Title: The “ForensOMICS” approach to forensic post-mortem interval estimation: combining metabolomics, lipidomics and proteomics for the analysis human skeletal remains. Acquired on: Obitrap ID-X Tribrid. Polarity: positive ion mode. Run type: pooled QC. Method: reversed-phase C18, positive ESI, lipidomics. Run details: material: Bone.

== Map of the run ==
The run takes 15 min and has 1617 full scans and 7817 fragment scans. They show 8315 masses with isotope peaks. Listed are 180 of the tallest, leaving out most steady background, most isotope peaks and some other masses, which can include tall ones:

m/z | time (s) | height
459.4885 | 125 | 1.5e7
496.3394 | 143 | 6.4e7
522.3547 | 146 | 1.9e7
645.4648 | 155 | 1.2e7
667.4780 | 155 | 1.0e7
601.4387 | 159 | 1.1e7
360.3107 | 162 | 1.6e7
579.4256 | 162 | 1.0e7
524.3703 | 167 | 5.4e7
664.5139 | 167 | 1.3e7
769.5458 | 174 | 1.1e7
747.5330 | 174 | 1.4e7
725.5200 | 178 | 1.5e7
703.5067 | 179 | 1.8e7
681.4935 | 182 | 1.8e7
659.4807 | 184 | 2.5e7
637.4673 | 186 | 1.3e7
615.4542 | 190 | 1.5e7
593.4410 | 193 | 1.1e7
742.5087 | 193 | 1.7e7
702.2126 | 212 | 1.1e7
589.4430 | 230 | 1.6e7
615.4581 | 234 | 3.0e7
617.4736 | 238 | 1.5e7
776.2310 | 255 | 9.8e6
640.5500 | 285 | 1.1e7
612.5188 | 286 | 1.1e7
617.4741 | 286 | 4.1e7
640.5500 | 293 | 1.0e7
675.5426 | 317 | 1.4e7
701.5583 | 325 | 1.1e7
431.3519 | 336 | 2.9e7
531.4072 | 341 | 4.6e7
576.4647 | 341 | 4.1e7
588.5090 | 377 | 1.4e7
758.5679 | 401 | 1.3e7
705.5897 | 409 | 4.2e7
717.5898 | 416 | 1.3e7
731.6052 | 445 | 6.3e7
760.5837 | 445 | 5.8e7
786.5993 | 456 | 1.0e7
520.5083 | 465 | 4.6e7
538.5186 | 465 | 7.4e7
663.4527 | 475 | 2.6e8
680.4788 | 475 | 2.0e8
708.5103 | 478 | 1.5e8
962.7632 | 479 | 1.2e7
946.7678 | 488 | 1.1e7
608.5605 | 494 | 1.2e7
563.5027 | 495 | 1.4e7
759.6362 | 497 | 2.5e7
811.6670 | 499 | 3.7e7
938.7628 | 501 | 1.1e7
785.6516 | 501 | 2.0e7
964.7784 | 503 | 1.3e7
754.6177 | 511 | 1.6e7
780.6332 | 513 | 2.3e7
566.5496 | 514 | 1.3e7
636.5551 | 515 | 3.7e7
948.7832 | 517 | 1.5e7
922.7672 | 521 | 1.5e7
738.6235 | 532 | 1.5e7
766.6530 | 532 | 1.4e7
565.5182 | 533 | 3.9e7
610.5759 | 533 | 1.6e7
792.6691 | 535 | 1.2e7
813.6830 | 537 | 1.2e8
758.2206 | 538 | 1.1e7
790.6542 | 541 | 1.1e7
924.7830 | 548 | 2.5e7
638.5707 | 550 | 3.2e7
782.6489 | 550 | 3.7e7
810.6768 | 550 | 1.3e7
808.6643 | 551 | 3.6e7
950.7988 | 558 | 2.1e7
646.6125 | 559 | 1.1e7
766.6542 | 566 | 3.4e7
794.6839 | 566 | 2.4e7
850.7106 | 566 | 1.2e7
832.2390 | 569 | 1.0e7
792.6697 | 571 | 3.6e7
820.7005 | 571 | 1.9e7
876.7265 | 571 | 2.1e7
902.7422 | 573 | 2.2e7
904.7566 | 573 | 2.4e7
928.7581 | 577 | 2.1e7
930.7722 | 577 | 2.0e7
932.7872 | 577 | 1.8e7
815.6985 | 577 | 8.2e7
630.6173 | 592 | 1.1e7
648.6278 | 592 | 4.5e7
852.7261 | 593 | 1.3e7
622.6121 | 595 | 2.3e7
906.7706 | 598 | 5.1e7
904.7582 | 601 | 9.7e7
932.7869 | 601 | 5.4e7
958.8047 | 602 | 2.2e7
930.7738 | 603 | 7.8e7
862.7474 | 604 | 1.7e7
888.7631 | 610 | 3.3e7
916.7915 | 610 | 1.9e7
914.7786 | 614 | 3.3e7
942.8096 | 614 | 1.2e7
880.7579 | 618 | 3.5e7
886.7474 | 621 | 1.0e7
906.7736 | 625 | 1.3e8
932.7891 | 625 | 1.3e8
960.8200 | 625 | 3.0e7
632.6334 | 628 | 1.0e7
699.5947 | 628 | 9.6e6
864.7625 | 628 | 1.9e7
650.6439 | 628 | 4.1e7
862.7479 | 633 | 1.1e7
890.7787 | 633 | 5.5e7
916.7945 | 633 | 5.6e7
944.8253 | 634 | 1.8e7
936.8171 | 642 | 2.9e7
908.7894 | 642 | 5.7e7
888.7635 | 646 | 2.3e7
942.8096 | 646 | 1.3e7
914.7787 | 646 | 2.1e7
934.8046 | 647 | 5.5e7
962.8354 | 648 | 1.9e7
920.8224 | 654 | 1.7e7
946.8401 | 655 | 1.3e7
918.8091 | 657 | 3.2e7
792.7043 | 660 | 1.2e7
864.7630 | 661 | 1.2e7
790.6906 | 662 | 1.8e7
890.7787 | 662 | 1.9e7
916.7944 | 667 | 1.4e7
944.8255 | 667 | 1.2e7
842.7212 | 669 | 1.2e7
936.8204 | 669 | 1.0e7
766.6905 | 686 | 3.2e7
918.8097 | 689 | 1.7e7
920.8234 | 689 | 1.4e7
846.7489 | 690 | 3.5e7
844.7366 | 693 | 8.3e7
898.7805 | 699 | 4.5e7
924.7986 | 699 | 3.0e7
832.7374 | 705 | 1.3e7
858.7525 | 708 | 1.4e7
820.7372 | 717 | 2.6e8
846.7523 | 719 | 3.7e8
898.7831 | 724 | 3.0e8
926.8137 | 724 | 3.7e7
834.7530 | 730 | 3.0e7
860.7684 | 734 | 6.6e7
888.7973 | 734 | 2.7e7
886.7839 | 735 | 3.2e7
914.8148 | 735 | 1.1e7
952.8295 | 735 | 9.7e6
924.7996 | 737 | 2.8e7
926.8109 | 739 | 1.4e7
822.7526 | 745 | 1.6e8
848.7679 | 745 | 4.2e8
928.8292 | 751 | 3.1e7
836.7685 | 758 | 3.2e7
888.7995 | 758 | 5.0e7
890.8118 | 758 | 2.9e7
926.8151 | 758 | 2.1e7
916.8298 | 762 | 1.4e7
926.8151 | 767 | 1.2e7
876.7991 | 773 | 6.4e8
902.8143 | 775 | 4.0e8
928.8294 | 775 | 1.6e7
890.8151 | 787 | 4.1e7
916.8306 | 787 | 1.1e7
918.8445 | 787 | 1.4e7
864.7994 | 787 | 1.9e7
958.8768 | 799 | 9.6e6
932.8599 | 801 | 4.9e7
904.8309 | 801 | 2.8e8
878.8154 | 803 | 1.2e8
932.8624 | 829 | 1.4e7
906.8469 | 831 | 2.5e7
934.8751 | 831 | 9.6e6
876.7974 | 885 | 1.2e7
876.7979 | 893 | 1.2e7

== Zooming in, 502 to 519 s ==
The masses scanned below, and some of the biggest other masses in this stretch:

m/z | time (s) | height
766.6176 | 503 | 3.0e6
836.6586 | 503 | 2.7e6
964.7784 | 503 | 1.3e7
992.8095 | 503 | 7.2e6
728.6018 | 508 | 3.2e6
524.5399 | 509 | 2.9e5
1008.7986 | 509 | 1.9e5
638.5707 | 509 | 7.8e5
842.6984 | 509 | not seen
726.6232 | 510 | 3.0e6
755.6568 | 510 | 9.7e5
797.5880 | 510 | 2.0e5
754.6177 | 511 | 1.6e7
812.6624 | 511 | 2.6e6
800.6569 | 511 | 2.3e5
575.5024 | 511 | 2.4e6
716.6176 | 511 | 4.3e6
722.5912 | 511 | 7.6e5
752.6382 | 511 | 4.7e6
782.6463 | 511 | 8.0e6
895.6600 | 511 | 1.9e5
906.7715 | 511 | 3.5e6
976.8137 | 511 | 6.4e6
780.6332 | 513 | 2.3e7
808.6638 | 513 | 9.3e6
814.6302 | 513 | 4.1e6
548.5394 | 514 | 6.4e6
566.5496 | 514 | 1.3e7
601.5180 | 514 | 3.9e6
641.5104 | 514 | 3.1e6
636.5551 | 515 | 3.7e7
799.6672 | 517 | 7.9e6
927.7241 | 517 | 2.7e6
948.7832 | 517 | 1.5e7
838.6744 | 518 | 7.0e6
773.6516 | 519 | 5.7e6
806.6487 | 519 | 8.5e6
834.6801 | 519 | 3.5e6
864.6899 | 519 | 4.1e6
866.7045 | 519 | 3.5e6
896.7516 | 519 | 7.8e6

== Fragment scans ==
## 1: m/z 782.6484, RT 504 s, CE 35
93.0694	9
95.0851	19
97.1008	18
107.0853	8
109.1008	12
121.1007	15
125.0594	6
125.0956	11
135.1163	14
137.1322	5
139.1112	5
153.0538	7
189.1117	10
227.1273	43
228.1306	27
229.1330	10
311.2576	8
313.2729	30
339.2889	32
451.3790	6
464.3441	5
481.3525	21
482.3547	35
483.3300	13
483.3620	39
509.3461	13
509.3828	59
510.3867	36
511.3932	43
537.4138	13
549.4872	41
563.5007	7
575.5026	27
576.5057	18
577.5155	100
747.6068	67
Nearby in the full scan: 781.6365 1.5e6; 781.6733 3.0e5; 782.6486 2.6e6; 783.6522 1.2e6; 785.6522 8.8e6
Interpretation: Best ion formula, uncertain: C46H88NO8+.
Assigned peaks: 577.5155 C37H69O4+; 575.5026 C37H67O4+; 563.5007 C36H67O4+; 549.4872 C35H65O4+; 537.4138 C32H57O6+; 509.3828 C30H53O6+; 483.3300 C27H47O7+; 481.3525 C28H49O6+; 339.2889 C21H39O3+; 313.2729 C19H37O3+; 311.2576 C19H35O3+; 227.1273 C12H19O4+; 189.1117 C9H17O4+; 153.0538 C8H9O3+; 139.1112 C9H15O+; 137.1322 C10H17+; 135.1163 C10H15+; 125.0956 C8H13O+; 125.0594 C7H9O2+; 121.1007 C9H13+; 109.1008 C8H13+; 107.0853 C8H11+; 97.1008 C7H13+; 95.0851 C7H11+; 93.0694 C7H9+

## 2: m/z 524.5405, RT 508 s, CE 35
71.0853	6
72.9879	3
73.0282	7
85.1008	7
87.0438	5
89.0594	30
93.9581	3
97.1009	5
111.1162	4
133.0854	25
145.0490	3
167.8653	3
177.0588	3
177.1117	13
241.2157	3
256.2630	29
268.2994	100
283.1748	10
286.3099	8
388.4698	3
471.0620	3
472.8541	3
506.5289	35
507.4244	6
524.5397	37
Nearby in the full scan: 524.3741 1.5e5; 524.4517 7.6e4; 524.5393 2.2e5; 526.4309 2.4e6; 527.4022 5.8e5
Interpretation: Likely formula C34H69NO2 ([M+H]+, ion C34H70NO2+). This scan alone may not settle the call. The spectrum may be mixed.
Assigned peaks: 524.5397 C34H70NO2+ (precursor); 506.5289 C34H68NO+; 286.3099 C18H40NO+; 268.2994 C18H38N+; 256.2630 C16H34NO+; 111.1162 C8H15+; 97.1009 C7H13+; 87.0438 C4H7O2+; 85.1008 C6H13+; 73.0282 C3H5O2+; 71.0853 C5H11+

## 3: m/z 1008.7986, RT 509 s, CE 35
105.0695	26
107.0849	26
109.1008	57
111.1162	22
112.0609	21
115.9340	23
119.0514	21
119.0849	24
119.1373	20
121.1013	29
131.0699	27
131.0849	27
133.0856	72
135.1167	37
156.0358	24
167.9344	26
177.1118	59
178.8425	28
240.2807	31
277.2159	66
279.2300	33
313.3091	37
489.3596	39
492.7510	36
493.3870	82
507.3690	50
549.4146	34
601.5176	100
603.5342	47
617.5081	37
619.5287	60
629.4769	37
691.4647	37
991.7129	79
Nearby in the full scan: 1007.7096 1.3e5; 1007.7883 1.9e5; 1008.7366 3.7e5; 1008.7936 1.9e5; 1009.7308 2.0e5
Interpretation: Fragments with one fitting formula: 135.1167 C10H15+, 133.0856 C6H13O3+, 131.0849 C10H11+, 131.0699 C6H11O3+, 121.1013 C9H13+, 119.0849 C9H11+, 111.1162 C8H15+, 109.1008 C8H13+, 107.0849 C8H11+, 105.0695 C8H9+. No confident formula. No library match. The spectrum may be mixed.

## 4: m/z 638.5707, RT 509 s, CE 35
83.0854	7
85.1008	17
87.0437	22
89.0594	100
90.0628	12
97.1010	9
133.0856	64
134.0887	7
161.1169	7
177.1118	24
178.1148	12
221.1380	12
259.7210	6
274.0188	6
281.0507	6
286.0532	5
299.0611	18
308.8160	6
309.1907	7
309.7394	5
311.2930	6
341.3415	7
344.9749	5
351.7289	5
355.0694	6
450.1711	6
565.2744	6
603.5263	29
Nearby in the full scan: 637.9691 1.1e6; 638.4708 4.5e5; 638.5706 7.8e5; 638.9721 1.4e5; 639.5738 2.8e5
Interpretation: Likely formula C39H72O5 ([M+NH4]+, ion C39H76NO5+). The spectrum may be mixed.
Assigned peaks: 341.3415 C22H45O2+; 311.2930 C20H39O2+; 161.1169 C8H17O3+; 97.1010 C7H13+; 87.0437 C4H7O2+; 85.1008 C6H13+; 83.0854 C6H11+

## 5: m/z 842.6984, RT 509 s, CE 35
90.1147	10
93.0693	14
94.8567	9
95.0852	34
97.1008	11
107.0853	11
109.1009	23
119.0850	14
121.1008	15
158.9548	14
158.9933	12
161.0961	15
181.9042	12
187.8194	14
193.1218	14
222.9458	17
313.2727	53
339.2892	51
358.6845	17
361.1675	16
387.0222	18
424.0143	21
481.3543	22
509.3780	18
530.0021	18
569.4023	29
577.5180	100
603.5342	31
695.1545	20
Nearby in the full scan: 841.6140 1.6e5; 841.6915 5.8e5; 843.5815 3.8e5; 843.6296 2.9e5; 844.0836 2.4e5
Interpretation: Best ion formula, uncertain: C49H97NO7P+. This scan alone may not settle the call.
Assigned peaks: 603.5342 C39H71O4+; 577.5180 C37H69O4+; 339.2892 C21H39O3+; 313.2727 C19H37O3+; 193.1218 C12H17O2+; 161.0961 C11H13O+; 121.1008 C9H13+; 119.0850 C9H11+; 109.1009 C8H13+; 107.0853 C8H11+; 97.1008 C7H13+; 95.0852 C7H11+; 93.0693 C7H9+

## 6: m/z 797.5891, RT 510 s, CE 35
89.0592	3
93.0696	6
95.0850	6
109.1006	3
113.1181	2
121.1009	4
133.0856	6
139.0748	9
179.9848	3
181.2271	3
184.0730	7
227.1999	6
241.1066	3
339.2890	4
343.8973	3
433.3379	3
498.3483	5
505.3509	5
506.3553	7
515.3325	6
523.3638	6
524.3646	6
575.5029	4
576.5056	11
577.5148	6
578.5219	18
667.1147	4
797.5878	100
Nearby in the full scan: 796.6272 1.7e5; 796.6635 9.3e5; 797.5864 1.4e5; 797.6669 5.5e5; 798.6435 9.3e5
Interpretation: Fragments with one fitting formula: 133.0856 C6H13O3+, 121.1009 C9H13+, 109.1006 C8H13+, 95.0850 C7H11+, 93.0696 C7H9+, 89.0592 C4H9O2+. No confident formula. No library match. The spectrum may be mixed.

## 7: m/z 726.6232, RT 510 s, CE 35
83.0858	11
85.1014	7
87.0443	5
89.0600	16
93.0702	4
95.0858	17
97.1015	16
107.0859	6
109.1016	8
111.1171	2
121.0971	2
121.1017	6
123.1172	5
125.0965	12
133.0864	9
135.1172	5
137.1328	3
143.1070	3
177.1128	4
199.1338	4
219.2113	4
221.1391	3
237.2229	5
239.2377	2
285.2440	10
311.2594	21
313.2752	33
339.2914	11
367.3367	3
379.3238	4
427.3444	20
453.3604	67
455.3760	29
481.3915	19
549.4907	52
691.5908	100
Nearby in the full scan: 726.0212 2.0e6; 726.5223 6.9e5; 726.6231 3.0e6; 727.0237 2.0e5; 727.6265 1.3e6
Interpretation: Best ion formula, uncertain: C43H84NO7+.

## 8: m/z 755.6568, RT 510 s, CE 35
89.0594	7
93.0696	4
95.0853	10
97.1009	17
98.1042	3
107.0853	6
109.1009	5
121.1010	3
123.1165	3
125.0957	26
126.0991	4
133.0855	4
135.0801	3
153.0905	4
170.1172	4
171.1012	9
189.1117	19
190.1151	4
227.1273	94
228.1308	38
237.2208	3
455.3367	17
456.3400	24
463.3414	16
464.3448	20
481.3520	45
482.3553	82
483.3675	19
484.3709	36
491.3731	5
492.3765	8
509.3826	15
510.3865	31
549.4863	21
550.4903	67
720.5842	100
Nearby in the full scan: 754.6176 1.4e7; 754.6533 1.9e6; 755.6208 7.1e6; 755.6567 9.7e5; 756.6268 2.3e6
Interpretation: Fragments with one fitting formula: 171.1012 C9H15O3+, 125.0957 C8H13O+, 107.0853 C8H11+, 97.1009 C7H13+, 95.0853 C7H11+, 89.0594 C4H9O2+. No confident formula. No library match. The spectrum may be mixed.

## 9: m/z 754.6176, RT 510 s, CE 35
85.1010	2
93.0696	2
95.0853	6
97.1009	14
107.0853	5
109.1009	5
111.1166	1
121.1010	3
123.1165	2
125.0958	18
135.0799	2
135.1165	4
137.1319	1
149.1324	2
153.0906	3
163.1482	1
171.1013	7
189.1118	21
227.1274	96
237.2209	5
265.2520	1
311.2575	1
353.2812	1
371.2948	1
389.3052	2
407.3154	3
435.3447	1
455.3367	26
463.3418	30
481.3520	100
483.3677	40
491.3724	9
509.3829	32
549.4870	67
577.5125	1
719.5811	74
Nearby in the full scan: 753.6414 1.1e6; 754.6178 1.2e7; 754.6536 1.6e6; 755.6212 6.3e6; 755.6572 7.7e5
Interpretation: Best ion formula, uncertain: C44H84NO8+.
Assigned peaks: 719.5811 C44H79O7+; 549.4870 C35H65O4+; 509.3829 C30H53O6+; 483.3677 C28H51O6+; 481.3520 C28H49O6+; 455.3367 C26H47O6+; 237.2209 C16H29O+; 227.1274 C12H19O4+; 189.1118 C9H17O4+; 171.1013 C9H15O3+; 125.0958 C8H13O+; 109.1009 C8H13+; 107.0853 C8H11+; 97.1009 C7H13+; 95.0853 C7H11+

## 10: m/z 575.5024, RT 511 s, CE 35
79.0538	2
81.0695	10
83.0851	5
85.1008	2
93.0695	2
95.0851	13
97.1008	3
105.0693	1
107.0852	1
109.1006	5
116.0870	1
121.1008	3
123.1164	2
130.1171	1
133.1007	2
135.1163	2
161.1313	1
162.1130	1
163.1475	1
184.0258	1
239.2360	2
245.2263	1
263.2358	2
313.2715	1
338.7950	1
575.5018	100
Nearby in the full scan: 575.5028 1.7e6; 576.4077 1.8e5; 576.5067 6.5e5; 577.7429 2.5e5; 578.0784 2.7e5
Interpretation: Appears at about the same time as scan 1, which has this ion among its fragments, so it may be a piece broken off in the ion source. Without that clue: Best ion formula, uncertain: C37H67O4+. The call may need more than this one scan.
Assigned peaks: 575.5018 C37H67O4+ (precursor); 313.2715 C19H37O3+; 263.2358 C18H31O+; 245.2263 C18H29+; 239.2360 C16H31O+; 163.1475 C12H19+; 161.1313 C12H17+; 135.1163 C10H15+; 133.1007 C10H13+; 123.1164 C9H15+; 121.1008 C9H13+; 109.1006 C8H13+; 107.0852 C8H11+; 105.0693 C8H9+; 97.1008 C7H13+; 95.0851 C7H11+; 93.0695 C7H9+; 85.1008 C6H13+; 83.0851 C6H11+; 81.0695 C6H9+; 79.0538 C6H7+

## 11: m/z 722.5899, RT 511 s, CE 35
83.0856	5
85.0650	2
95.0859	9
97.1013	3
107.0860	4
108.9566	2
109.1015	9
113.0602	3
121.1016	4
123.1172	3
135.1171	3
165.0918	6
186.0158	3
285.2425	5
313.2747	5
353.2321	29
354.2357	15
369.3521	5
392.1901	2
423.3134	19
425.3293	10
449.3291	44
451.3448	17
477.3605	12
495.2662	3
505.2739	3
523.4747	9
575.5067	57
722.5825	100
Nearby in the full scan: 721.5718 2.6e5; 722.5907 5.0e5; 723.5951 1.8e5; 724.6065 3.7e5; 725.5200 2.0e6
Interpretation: Fragments with one fitting formula: 97.1013 C7H13+, 83.0856 C6H11+. No confident formula. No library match.

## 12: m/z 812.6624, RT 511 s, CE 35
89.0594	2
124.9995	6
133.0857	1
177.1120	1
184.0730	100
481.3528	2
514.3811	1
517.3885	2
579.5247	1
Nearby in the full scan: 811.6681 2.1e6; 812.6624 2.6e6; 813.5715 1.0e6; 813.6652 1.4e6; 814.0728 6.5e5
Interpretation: A weak lead: SM 41:4;O2, C46H87N2O6P, [M+NH4]+.
Assigned peaks: 184.0730 C5H15NO4P+; 124.9995 C2H6O4P+

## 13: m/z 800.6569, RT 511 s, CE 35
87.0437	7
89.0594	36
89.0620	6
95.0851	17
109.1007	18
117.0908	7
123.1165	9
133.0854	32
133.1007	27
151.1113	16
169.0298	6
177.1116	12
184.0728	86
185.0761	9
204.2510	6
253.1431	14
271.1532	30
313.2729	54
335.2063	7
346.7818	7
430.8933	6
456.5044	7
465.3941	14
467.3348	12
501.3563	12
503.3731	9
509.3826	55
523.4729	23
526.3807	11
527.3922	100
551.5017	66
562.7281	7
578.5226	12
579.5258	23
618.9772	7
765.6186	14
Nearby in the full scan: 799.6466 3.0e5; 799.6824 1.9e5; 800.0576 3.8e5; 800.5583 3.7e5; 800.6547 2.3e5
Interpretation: Fragments with one fitting formula: 151.1113 C10H15O+, 133.1007 C10H13+, 133.0854 C6H13O3+, 123.1165 C9H15+, 117.0908 C6H13O2+, 109.1007 C8H13+, 95.0851 C7H11+, 89.0594 C4H9O2+, 87.0437 C4H7O2+. No confident formula. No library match. The spectrum may be mixed.

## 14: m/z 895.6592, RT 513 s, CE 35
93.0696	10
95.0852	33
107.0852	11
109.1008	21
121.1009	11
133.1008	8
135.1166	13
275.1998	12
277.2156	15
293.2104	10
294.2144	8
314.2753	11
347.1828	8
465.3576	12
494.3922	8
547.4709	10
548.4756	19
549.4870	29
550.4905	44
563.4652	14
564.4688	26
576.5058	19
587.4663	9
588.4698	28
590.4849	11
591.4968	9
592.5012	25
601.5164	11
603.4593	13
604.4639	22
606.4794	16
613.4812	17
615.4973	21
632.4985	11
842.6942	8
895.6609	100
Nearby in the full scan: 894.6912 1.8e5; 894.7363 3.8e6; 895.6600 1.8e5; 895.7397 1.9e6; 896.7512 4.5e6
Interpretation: Fragments with one fitting formula: 135.1166 C10H15+, 133.1008 C10H13+, 121.1009 C9H13+, 109.1008 C8H13+, 107.0852 C8H11+, 95.0852 C7H11+, 93.0696 C7H9+. No confident formula. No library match. The spectrum may be mixed.

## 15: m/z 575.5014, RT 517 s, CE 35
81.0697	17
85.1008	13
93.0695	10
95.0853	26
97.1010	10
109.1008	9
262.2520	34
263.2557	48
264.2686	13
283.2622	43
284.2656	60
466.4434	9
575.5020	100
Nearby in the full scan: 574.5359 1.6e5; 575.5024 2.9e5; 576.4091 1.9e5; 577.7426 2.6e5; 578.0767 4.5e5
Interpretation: This mass peaks at the same time as that of scan 1, whose fragments include this mass, so it may be a piece broken off in the ion source. Going by this scan only: Best ion formula, uncertain: C37H67O4+. This scan alone may not settle the call.

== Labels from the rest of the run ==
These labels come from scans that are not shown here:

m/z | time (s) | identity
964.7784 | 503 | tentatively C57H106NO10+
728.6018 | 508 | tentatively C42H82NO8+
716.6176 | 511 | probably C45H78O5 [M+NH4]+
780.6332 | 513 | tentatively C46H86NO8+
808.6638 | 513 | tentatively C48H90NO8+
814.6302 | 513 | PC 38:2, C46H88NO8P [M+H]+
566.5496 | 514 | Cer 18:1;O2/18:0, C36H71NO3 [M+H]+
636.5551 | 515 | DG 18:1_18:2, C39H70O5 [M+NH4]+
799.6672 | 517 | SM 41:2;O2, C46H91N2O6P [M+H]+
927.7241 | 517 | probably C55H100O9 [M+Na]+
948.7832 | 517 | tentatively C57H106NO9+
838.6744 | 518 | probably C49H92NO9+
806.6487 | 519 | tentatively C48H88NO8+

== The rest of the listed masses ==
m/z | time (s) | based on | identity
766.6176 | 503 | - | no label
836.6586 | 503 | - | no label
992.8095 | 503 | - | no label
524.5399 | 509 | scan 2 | probably C34H69NO2 [M+H]+ (the spectrum may be mixed)
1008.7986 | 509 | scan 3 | no label
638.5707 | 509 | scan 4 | probably C39H72O5 [M+NH4]+ (the spectrum may be mixed)
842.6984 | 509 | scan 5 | tentatively C49H97NO7P+ (not in the survey scan, so doubtful)
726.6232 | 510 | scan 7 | tentatively C43H84NO7+
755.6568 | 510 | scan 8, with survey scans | probably an isotope peak of 754.6531
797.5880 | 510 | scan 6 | no label
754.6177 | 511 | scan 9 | tentatively C44H84NO8+
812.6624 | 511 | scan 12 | tentatively SM 41:4;O2, C46H87N2O6P [M+NH4]+
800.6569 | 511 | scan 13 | no label
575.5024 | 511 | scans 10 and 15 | tentatively C37H67O4+
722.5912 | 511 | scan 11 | no label
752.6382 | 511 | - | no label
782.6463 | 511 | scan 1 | tentatively C46H88NO8+
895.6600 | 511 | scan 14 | no label
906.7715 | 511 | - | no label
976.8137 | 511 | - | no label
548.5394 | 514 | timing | probably [M+H-H2O]+ of the molecule that gives 566.5496 (Cer 18:1;O2/18:0)
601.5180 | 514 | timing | probably [M+H-H2O]+ of the molecule that gives 636.5551 (DG 18:1_18:2)
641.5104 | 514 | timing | probably [M+Na]+ of the molecule that gives 636.5551 (DG 18:1_18:2)
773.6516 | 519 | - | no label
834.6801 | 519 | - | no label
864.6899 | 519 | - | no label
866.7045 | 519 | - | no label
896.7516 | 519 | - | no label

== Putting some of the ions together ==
- At 514 s, 2 masses probably come from one molecule, Cer 18:1;O2/18:0 (C36H71NO3): 566.5496 [M+H]+ and 548.5394 [M+H-H2O]+.
- At 515 s, 3 masses probably come from one molecule, DG 18:1_18:2 (C39H70O5): 636.5551 [M+NH4]+, 641.5104 [M+Na]+ and 601.5180 [M+H-H2O]+.